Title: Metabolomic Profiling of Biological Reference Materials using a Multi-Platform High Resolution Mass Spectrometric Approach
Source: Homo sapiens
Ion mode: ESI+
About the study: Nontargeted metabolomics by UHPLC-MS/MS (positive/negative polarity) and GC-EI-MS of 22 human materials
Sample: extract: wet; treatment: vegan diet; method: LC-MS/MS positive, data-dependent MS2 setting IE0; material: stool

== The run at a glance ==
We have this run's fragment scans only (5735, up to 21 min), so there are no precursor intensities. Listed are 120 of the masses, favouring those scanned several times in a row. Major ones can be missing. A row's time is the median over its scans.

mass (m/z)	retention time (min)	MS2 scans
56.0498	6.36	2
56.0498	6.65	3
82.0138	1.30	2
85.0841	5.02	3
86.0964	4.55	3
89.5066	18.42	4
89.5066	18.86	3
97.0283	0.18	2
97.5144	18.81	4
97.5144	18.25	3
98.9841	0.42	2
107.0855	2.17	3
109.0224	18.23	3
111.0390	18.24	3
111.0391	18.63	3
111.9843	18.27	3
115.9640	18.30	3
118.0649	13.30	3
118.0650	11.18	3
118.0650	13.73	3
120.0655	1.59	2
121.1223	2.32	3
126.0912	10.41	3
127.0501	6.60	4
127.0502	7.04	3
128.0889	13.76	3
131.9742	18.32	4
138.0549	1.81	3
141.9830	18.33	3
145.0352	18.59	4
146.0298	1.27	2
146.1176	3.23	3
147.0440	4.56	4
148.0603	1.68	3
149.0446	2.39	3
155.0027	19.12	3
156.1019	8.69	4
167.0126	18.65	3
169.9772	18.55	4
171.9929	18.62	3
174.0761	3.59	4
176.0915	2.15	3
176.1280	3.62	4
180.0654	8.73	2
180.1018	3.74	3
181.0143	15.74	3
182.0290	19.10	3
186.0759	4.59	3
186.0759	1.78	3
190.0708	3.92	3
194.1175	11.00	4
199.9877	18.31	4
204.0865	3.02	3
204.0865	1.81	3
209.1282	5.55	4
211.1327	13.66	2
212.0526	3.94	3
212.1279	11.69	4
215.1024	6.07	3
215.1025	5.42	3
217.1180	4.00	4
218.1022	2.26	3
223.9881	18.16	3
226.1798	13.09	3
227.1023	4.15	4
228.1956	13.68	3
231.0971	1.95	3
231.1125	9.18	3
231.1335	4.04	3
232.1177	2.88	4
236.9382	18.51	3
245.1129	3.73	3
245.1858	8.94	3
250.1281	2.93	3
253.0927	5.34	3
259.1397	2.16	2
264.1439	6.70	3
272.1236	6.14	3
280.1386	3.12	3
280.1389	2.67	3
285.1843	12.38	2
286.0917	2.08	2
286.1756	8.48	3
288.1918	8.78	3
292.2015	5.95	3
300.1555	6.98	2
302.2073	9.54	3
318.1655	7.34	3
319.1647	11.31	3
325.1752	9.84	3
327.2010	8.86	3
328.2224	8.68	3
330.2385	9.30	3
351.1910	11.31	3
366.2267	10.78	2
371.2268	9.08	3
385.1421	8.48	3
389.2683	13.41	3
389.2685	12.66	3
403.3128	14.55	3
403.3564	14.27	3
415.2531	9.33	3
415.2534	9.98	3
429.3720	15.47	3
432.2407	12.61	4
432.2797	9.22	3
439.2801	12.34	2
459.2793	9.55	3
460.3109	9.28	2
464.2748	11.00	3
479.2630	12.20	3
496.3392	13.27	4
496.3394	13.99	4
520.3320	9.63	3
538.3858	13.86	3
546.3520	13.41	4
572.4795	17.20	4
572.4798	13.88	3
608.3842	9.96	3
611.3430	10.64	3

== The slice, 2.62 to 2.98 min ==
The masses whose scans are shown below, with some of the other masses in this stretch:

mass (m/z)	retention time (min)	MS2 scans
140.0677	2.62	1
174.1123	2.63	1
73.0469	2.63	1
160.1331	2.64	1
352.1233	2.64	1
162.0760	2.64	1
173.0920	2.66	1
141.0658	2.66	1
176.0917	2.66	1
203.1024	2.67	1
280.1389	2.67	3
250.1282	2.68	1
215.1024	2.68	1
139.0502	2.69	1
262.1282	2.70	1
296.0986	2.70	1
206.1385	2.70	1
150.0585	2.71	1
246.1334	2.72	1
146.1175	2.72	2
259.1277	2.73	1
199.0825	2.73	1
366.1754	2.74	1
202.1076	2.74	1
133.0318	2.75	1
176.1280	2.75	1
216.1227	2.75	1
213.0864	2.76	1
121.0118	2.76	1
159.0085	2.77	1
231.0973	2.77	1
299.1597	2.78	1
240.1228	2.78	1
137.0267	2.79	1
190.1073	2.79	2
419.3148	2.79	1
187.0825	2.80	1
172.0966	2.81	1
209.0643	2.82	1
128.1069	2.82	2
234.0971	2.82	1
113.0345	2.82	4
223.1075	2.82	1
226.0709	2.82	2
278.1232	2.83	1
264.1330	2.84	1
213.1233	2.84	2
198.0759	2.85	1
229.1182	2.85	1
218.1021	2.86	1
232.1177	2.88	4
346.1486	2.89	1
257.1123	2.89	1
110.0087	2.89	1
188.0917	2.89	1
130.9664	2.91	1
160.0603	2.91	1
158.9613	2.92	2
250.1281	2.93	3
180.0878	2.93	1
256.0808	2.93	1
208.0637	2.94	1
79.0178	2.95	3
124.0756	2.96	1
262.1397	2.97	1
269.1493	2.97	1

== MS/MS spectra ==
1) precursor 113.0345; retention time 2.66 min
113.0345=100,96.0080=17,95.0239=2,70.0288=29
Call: Likely Uracil, O=c1cc[nH]c(=O)[nH]1 (C4H4N2O2, [M+H]+).
Assigned peaks:
  70.0288 C3H4NO+ (HNCO lost)
  95.0239 C4H3N2O+ (H2O lost)
  96.0080 C4H2NO2+ (NH3 lost)
  113.0345 C4H5N2O2+ precursor
Candidates for C4H4N2O2 [M+H]+, with the chance of each:
  Uracil, O=c1cc[nH]c(=O)[nH]1 (80%)
  not listed (20%)

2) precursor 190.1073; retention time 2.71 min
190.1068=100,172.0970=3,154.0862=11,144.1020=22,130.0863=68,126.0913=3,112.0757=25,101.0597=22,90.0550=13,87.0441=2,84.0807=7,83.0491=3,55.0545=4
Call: The ion is C8H16NO4+.
Assigned peaks:
  55.0545 C4H7+
  84.0807 C5H10N+
  90.0550 C3H8NO2+
  101.0597 C5H9O2+ (C3H7NO2 lost)
  112.0757 C6H10NO+ (C2H6O3 lost)
  126.0913 C7H12NO+ (CH2O2 + H2O lost)
  130.0863 C6H12NO2+ (C2H4O2 lost)
  144.1020 C7H14NO2+ (CH2O2 lost)
  154.0862 C8H12NO2+ (2 H2O lost)
  172.0970 C8H14NO3+ (H2O lost)
  190.1068 C8H16NO4+ precursor

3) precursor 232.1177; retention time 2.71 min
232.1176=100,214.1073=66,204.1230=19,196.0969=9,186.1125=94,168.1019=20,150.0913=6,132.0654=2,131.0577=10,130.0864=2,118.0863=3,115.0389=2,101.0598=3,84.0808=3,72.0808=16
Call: The ion is C10H18NO5+.
Assigned peaks:
  72.0808 C4H10N+
  150.0913 C9H12NO+
  168.1019 C9H14NO2+ (CH2O2 + H2O lost)
  186.1125 C9H16NO3+ (CH2O2 lost)
  196.0969 C10H14NO3+ (2 H2O lost)
  204.1230 C9H18NO4+ (CO lost)
  214.1073 C10H16NO4+ (H2O lost)
  232.1176 C10H18NO5+ precursor

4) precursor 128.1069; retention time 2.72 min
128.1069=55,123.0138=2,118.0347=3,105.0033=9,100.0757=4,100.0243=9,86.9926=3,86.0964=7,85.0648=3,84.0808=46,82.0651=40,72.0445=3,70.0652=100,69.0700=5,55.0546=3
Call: C7H14NO+; most likely C7H13NO as [M+H]+. No structure assigned.
Assigned peaks:
  69.0700 C5H9+ (C2H5NO lost)
  70.0652 C4H8N+ (C3H6O lost)
  82.0651 C5H8N+ (C2H6O lost)
  84.0808 C5H10N+ (C2H4O lost)
  86.0964 C5H12N+ (C2H2O lost)
  100.0757 C5H10NO+ (C2H4 lost)
  128.1069 C7H14NO+ precursor
Candidates for C7H13NO [M+H]+, with the chance of each:
  1-[(2R)-Pyrrolidin-2-yl]propan-2-one, CC(=O)CC1CCCN1 (28%)
  not listed (72%)

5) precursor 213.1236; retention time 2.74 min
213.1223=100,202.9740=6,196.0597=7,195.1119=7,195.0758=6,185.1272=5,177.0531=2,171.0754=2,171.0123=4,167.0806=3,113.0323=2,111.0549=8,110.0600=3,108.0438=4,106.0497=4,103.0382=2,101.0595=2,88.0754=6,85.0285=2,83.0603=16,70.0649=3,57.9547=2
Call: C10H17N2O3+; most likely C10H16N2O3 as [M+H]+. No structure assigned. Likely class: Carboxylic acids and derivatives. A better scan would help confirm this.
Assigned peaks:
  70.0649 C4H8N+
  83.0603 C4H7N2+
  85.0285 C4H5O2+
  88.0754 C4H10NO+
  101.0595 C5H9O2+
  103.0382 C4H7O3+
  106.0497 C3H8NO3+
  108.0438 C6H6NO+
  110.0600 C6H8NO+
  111.0549 C5H7N2O+
  167.0806 C8H11N2O2+ (C2H6O lost)
  171.0754 C7H11N2O3+ (C3H6 lost)
  195.1119 C10H15N2O2+ (H2O lost)
  213.1223 C10H17N2O3+ precursor

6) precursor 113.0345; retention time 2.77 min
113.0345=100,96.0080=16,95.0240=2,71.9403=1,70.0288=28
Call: Likely Uracil, O=c1cc[nH]c(=O)[nH]1 (C4H4N2O2, [M+H]+).
Assigned peaks:
  70.0288 C3H4NO+ (HNCO lost)
  95.0240 C4H3N2O+ (H2O lost)
  96.0080 C4H2NO2+ (NH3 lost)
  113.0345 C4H5N2O2+ precursor
Candidates for C4H4N2O2 [M+H]+, with the chance of each:
  Uracil, O=c1cc[nH]c(=O)[nH]1 (80%)
  not listed (20%)

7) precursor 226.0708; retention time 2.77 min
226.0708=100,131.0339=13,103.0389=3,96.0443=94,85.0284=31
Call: The ion is C10H12NO5+.
Assigned peaks:
  85.0284 C4H5O2+
  96.0443 C5H6NO+
  131.0339 C5H7O4+ (C5H5NO lost)
  226.0708 C10H12NO5+ precursor
Candidates for C10H12NO5 [M]+, with the chance of each:
  O=C(O)CCC(C(=O)O)[n+]1cccc(O)c1 (in silico) (18%)
  not listed (82%)

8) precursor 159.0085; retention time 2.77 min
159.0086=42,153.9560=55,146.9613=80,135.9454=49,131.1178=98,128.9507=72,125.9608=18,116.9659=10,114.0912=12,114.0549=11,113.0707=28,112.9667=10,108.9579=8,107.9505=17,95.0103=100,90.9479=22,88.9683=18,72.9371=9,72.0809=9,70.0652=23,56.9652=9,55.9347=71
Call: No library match. No formula scored well.

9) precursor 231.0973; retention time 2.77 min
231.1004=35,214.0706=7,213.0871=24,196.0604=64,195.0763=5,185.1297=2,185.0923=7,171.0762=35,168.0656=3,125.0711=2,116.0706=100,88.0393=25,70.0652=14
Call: [M+H]+ of C9H14N2O5; probably Aspartyl-proline, NC(CC(=O)O)C(=O)N1CCCC1C(=O)O or a near isomer. Likely class: Carboxylic acids and derivatives.
Assigned peaks:
  70.0652 C4H8N+
  88.0393 C3H6NO2+
  116.0706 C5H10NO2+
  171.0762 C7H11N2O3+ (C2H4O2 lost)
  185.0923 C8H13N2O3+ (CH2O2 lost)
  195.0763 C9H11N2O3+ (2 H2O lost)
  196.0604 C9H10NO4+ (H2O + NH3 lost)
  213.0871 C9H13N2O4+ (H2O lost)
  214.0706 C9H12NO5+ (NH3 lost)

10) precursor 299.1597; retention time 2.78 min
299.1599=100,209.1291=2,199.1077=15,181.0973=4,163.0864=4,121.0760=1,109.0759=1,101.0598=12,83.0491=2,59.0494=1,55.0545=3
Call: Formula C14H22N2O5 ([M+H]+), rings plus double bonds: 5. No structure assigned.
Assigned peaks:
  55.0545 C4H7+
  59.0494 C3H7O+
  83.0491 C5H7O+
  101.0598 C5H9O2+
  109.0759 C6H9N2+
  121.0760 C7H9N2+
  163.0864 C9H11N2O+
  181.0973 C9H13N2O2+
  199.1077 C9H15N2O3+
  209.1291 C11H17N2O2+ (C3H6O3 lost)
  299.1599 C14H23N2O5+ precursor

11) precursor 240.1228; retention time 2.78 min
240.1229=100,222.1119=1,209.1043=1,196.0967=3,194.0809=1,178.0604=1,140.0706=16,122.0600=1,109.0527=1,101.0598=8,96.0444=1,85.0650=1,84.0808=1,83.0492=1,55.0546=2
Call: The ion is C12H18NO4+.
Assigned peaks:
  55.0546 C4H7+
  83.0492 C5H7O+
  84.0808 C5H10N+
  96.0444 C5H6NO+
  101.0598 C5H9O2+
  122.0600 C7H8NO+
  140.0706 C7H10NO2+
  194.0809 C10H12NO3+ (C2H6O lost)
  196.0967 C10H14NO3+ (C2H4O lost)
  222.1119 C12H16NO3+ (H2O lost)
  240.1229 C12H18NO4+ precursor
Candidates for C12H17NO4 [M+H]+, with the chance of each:
  CCc1c(O)c(=O)ccn1CCCCC(=O)O (in silico) (17%)
  not listed (83%)

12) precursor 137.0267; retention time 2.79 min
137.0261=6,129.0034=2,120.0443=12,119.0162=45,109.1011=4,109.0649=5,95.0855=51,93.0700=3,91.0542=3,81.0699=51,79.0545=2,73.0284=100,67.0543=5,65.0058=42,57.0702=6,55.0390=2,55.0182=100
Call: [M+H]+ of C4H8O3S; best candidate, uncertain: 3-methylsulfinylpropanoic acid, C[S+]([O-])CCC(=O)O.
Assigned peaks:
  55.0182 C3H3O+
  57.0702 C4H9+ (SO3 lost)
  65.0058 CH5OS+ (C3H4O2 lost)
  73.0284 C3H5O2+ (CH4OS lost)
  119.0162 C4H7O2S+ (H2O lost)
  137.0261 C4H9O3S+ precursor
Candidates for C4H8O3S [M+H]+, with the chance of each:
  3-methylsulfinylpropanoic acid, C[S+]([O-])CCC(=O)O (69%)
  not listed (31%)

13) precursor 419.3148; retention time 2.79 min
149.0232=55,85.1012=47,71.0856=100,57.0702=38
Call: C26H43O4+; most likely C26H42O4 as [M+H]+. No structure assigned.
Assigned peaks:
  57.0702 C4H9+
  71.0856 C5H11+
  85.1012 C6H13+
  149.0232 C8H5O3+

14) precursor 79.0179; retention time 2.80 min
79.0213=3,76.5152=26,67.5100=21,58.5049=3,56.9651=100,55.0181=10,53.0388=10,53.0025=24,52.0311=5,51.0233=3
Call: The ion is C5H3O+. Another ion of the same compound would help confirm this. Much of the strong signal is not assigned to this ion.

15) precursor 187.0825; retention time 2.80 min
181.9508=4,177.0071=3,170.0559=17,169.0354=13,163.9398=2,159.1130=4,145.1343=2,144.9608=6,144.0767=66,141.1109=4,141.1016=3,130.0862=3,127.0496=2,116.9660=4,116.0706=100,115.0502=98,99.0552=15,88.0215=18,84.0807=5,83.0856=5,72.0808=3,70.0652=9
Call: The ion is C6H11N4O3+.
Assigned peaks:
  70.0652 C4H8N+
  84.0807 C5H10N+
  99.0552 C4H7N2O+ (C2H4N2O2 lost)
  115.0502 C4H7N2O2+ (C2H4N2O lost)
  116.0706 C5H10NO2+ (CHN3O lost)
  144.0767 C5H10N3O2+ (HNCO lost)
  170.0559 C6H8N3O3+ (NH3 lost)

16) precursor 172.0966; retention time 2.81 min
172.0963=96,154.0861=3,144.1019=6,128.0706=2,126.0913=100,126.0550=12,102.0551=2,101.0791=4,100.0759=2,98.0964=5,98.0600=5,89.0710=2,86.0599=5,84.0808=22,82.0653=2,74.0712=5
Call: The ion is C8H14NO3+.
Assigned peaks:
  84.0808 C5H10N+ (C3H4O3 lost)
  86.0599 C4H8NO+ (C4H6O2 lost)
  98.0600 C5H8NO+ (C3H6O2 lost)
  98.0964 C6H12N+ (C2H2O3 lost)
  126.0550 C6H8NO2+ (C2H6O lost)
  126.0913 C7H12NO+ (CH2O2 lost)
  144.1019 C7H14NO2+ (CO lost)
  172.0963 C8H14NO3+ precursor

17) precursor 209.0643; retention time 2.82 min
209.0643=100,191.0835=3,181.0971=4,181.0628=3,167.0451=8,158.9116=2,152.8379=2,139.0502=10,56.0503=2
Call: The ion is C6H10N4NaO3+. Another ion of the same compound would help confirm this.

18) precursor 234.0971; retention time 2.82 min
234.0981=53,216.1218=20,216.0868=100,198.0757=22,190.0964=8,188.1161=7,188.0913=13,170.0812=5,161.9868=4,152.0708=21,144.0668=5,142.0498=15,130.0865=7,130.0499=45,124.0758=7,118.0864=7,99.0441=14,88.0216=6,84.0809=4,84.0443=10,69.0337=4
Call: C9H16NO6+; most likely C9H15NO6 as [M+H]+. No structure assigned.
Assigned peaks:
  69.0337 C4H5O+
  84.0443 C4H6NO+
  84.0809 C5H10N+
  99.0441 C5H7O2+
  118.0864 C5H12NO2+
  124.0758 C7H10NO+
  130.0499 C5H8NO3+
  130.0865 C6H12NO2+
  142.0498 C6H8NO3+ (C3H8O3 lost)
  152.0708 C8H10NO2+
  170.0812 C8H12NO3+ (CH2O2 + H2O lost)
  188.0913 C8H14NO4+ (CH2O2 lost)
  198.0757 C9H12NO4+ (2 H2O lost)
  216.0868 C9H14NO5+ (H2O lost)
  234.0981 C9H16NO6+ precursor

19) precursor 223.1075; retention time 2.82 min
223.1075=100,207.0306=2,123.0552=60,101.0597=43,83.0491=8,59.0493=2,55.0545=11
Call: Tentatively 5-(3-carbamoylpyridin-1-ium-1-yl)pentanoic acid, NC(=O)c1ccc[n+](CCCCC(=O)O)c1 or a related isomer (C11H15N2O3, [M]+).
Assigned peaks:
  55.0545 C4H7+
  83.0491 C5H7O+
  101.0597 C5H9O2+
  123.0552 C6H7N2O+
  223.1075 C11H15N2O3+ precursor
Candidates for C11H15N2O3 [M]+, with the chance of each:
  5-(3-carbamoylpyridin-1-ium-1-yl)pentanoic acid, NC(=O)c1ccc[n+](CCCCC(=O)O)c1 (48%)
  5-(4-carbamoylpyridin-1-ium-1-yl)pentanoic acid, NC(=O)c1cc[n+](CCCCC(=O)O)cc1 (12%)
  not listed (40%)

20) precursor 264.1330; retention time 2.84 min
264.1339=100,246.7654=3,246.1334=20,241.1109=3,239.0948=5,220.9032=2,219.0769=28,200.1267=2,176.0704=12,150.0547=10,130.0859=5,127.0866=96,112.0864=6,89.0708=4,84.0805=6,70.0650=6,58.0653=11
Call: Ion formula probably C13H18N3O3+. Another ion of the same compound would help confirm this.
Assigned peaks:
  58.0653 C3H8N+
  70.0650 C4H8N+
  84.0805 C5H10N+
  89.0708 C3H9N2O+
  112.0864 C5H10N3+
  127.0866 C6H11N2O+
  130.0859 C6H12NO2+
  150.0547 C8H8NO2+
  176.0704 C10H10NO2+ (C3H8N2O lost)
  219.0769 C11H11N2O3+ (C2H7N lost)
  264.1339 C13H18N3O3+ precursor

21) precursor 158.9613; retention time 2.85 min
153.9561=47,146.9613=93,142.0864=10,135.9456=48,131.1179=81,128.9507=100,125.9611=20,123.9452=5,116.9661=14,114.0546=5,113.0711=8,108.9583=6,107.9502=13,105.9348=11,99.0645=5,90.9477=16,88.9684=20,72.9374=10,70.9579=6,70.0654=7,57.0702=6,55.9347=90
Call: Reads as salt cluster ion.

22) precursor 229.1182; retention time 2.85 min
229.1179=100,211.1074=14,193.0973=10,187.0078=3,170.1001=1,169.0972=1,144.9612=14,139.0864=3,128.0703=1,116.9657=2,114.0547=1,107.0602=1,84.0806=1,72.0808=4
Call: The ion is C10H17N2O4+. Likely class: Carboxylic acids and derivatives. A better scan would help confirm this.
Assigned peaks:
  72.0808 C4H10N+
  84.0806 C5H10N+
  107.0602 C6H7N2+
  114.0547 C5H8NO2+
  128.0703 C6H10NO2+
  139.0864 C7H11N2O+ (C3H6O3 lost)
  169.0972 C8H13N2O2+ (C2H4O2 lost)
  193.0973 C10H13N2O2+ (2 H2O lost)
  211.1074 C10H15N2O3+ (H2O lost)
  229.1179 C10H17N2O4+ precursor

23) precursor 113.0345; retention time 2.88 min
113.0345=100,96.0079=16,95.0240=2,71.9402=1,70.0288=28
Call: Likely Uracil, O=c1cc[nH]c(=O)[nH]1 (C4H4N2O2, [M+H]+).
Assigned peaks:
  70.0288 C3H4NO+ (HNCO lost)
  95.0240 C4H3N2O+ (H2O lost)
  96.0079 C4H2NO2+ (NH3 lost)
  113.0345 C4H5N2O2+ precursor
Candidates for C4H4N2O2 [M+H]+, with the chance of each:
  Uracil, O=c1cc[nH]c(=O)[nH]1 (80%)
  not listed (20%)

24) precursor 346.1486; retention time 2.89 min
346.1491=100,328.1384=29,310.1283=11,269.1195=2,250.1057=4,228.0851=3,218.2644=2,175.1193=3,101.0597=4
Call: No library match. No formula scored well. Precursor loses H2O to 328.1384, 2 H2O to 310.1283. Fragments with one fitting formula: 101.0597 C5H9O2+.

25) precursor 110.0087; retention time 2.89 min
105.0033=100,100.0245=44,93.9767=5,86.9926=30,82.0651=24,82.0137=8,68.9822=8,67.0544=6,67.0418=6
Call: Reads as magnesium adduct ion (MgC3H4NO2+).

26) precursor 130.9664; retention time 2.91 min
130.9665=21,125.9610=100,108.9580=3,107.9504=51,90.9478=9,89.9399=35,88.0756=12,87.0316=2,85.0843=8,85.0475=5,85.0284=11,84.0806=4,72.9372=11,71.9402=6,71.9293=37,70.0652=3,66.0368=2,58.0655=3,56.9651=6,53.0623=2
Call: Reads as inorganic or metal-containing ion.

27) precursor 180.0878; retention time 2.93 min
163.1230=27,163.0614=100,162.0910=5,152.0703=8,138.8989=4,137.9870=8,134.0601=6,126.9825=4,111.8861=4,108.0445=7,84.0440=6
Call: C7H10N5O+; most likely C7H9N5O as [M+H]+. No structure assigned.
Assigned peaks:
  84.0440 C4H6NO+ (C3H4N4 lost)
  163.0614 C7H7N4O+ (NH3 lost)
Candidates for C7H9N5O [M+H]+, with the chance of each:
  7-deaza-7-aminomethyl-guanine, NCc1c[nH]c2[nH]c(N)nc(=O)c12 (40%)
  not listed (60%)

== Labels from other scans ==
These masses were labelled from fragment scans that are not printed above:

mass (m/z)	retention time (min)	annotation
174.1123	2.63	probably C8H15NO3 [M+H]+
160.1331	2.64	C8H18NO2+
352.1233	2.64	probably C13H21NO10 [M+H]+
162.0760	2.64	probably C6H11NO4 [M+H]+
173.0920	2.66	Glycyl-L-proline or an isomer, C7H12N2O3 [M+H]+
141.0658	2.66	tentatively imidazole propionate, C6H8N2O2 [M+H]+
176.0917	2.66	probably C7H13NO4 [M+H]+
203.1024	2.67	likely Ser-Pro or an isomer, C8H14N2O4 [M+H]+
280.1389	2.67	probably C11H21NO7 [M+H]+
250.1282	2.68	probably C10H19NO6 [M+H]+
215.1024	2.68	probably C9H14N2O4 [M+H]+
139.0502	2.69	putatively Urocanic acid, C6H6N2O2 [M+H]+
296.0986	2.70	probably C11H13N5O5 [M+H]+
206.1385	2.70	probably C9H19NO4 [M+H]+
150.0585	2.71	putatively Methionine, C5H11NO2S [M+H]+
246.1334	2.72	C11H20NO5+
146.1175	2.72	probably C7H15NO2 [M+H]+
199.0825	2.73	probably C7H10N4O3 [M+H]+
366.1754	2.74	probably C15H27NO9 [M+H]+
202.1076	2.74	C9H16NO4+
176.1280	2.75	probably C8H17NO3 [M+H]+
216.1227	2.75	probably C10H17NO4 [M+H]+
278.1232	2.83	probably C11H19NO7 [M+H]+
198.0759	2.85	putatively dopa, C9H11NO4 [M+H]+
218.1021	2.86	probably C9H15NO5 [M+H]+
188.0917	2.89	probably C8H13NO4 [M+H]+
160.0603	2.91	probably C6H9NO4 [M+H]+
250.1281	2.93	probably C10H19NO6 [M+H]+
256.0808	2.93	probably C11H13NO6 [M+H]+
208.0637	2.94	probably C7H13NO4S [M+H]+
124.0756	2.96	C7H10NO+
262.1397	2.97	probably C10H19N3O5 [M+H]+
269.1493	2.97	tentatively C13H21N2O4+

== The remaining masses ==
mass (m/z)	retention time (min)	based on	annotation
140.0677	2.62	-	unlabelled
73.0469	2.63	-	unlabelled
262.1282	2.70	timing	probably [M+H-H2O]+ of the molecule that gives 280.1389 (C11H21NO7)
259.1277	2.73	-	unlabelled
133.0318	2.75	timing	probably [M+H-NH3]+ of the molecule that gives 150.0585 (putatively Methionine)
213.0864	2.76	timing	probably [M+H-H2O]+ of the molecule that gives 231.0973 (likely Aspartyl-proline or an isomer)
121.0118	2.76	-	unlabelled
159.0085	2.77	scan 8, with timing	probably [M+Na]+ of the molecule that gives 137.0267 (tentatively 3-methylsulfinylpropanoic acid)
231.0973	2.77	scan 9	likely Aspartyl-proline or an isomer, C9H14N2O5 [M+H]+
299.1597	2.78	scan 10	probably C14H22N2O5 [M+H]+
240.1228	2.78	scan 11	C12H18NO4+
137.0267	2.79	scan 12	tentatively 3-methylsulfinylpropanoic acid, C4H8O3S [M+H]+
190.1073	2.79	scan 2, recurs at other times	C8H16NO4+ (perhaps background, or a peak's tail)
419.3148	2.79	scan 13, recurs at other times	probably C26H42O4 [M+H]+ (perhaps background, or a peak's tail)
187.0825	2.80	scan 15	C6H11N4O3+
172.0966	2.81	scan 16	C8H14NO3+
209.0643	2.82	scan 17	probably C6H10N4NaO3+
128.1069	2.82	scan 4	probably C7H13NO [M+H]+
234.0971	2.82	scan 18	probably C9H15NO6 [M+H]+
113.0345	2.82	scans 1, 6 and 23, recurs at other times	likely Uracil, C4H4N2O2 [M+H]+ (perhaps background, or a peak's tail)
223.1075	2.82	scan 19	tentatively 5-(3-carbamoylpyridin-1-ium-1-yl)pentanoic acid or an isomer, C11H15N2O3 [M]+
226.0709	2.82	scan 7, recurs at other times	C10H12NO5+ (perhaps background, or a peak's tail)
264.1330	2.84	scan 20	tentatively C13H18N3O3+
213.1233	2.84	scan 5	probably C10H16N2O3 [M+H]+
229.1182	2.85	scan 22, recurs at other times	probably C10H17N2O4+ (perhaps background, or a peak's tail)
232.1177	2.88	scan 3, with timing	probably [M+H-H2O]+ of the molecule that gives 250.1281 (C10H19NO6)
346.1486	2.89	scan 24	unlabelled
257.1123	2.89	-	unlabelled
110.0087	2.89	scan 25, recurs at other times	probably a magnesium adduct ion (perhaps background, or a peak's tail)
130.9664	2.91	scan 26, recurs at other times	probably an inorganic or metal-containing ion (perhaps background, or a peak's tail)
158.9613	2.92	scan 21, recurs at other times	probably a salt cluster ion (perhaps background, or a peak's tail)
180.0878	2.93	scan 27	probably C7H9N5O [M+H]+
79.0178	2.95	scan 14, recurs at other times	probably C5H3O+ (the spectrum may be mixed) (perhaps background, or a peak's tail)

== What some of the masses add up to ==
- At 2.67 min, 2 masses probably come from one molecule, C11H21NO7: 280.1389 [M+H]+ and 262.1282 [M+H-H2O]+.
- At 2.71 min, 2 masses probably come from one molecule, putatively Methionine (C5H11NO2S): 150.0585 [M+H]+ and 133.0318 [M+H-NH3]+.
- At 2.77 min, 2 masses probably come from one molecule, likely Aspartyl-proline or an isomer (C9H14N2O5): 231.0973 [M+H]+ and 213.0864 [M+H-H2O]+.
- At 2.79 min, 2 masses probably come from one molecule, tentatively 3-methylsulfinylpropanoic acid (C4H8O3S): 137.0267 [M+H]+ and 159.0085 [M+Na]+.
- At 2.93 min, 2 masses probably come from one molecule, C10H19NO6: 250.1281 [M+H]+ and 232.1177 [M+H-H2O]+.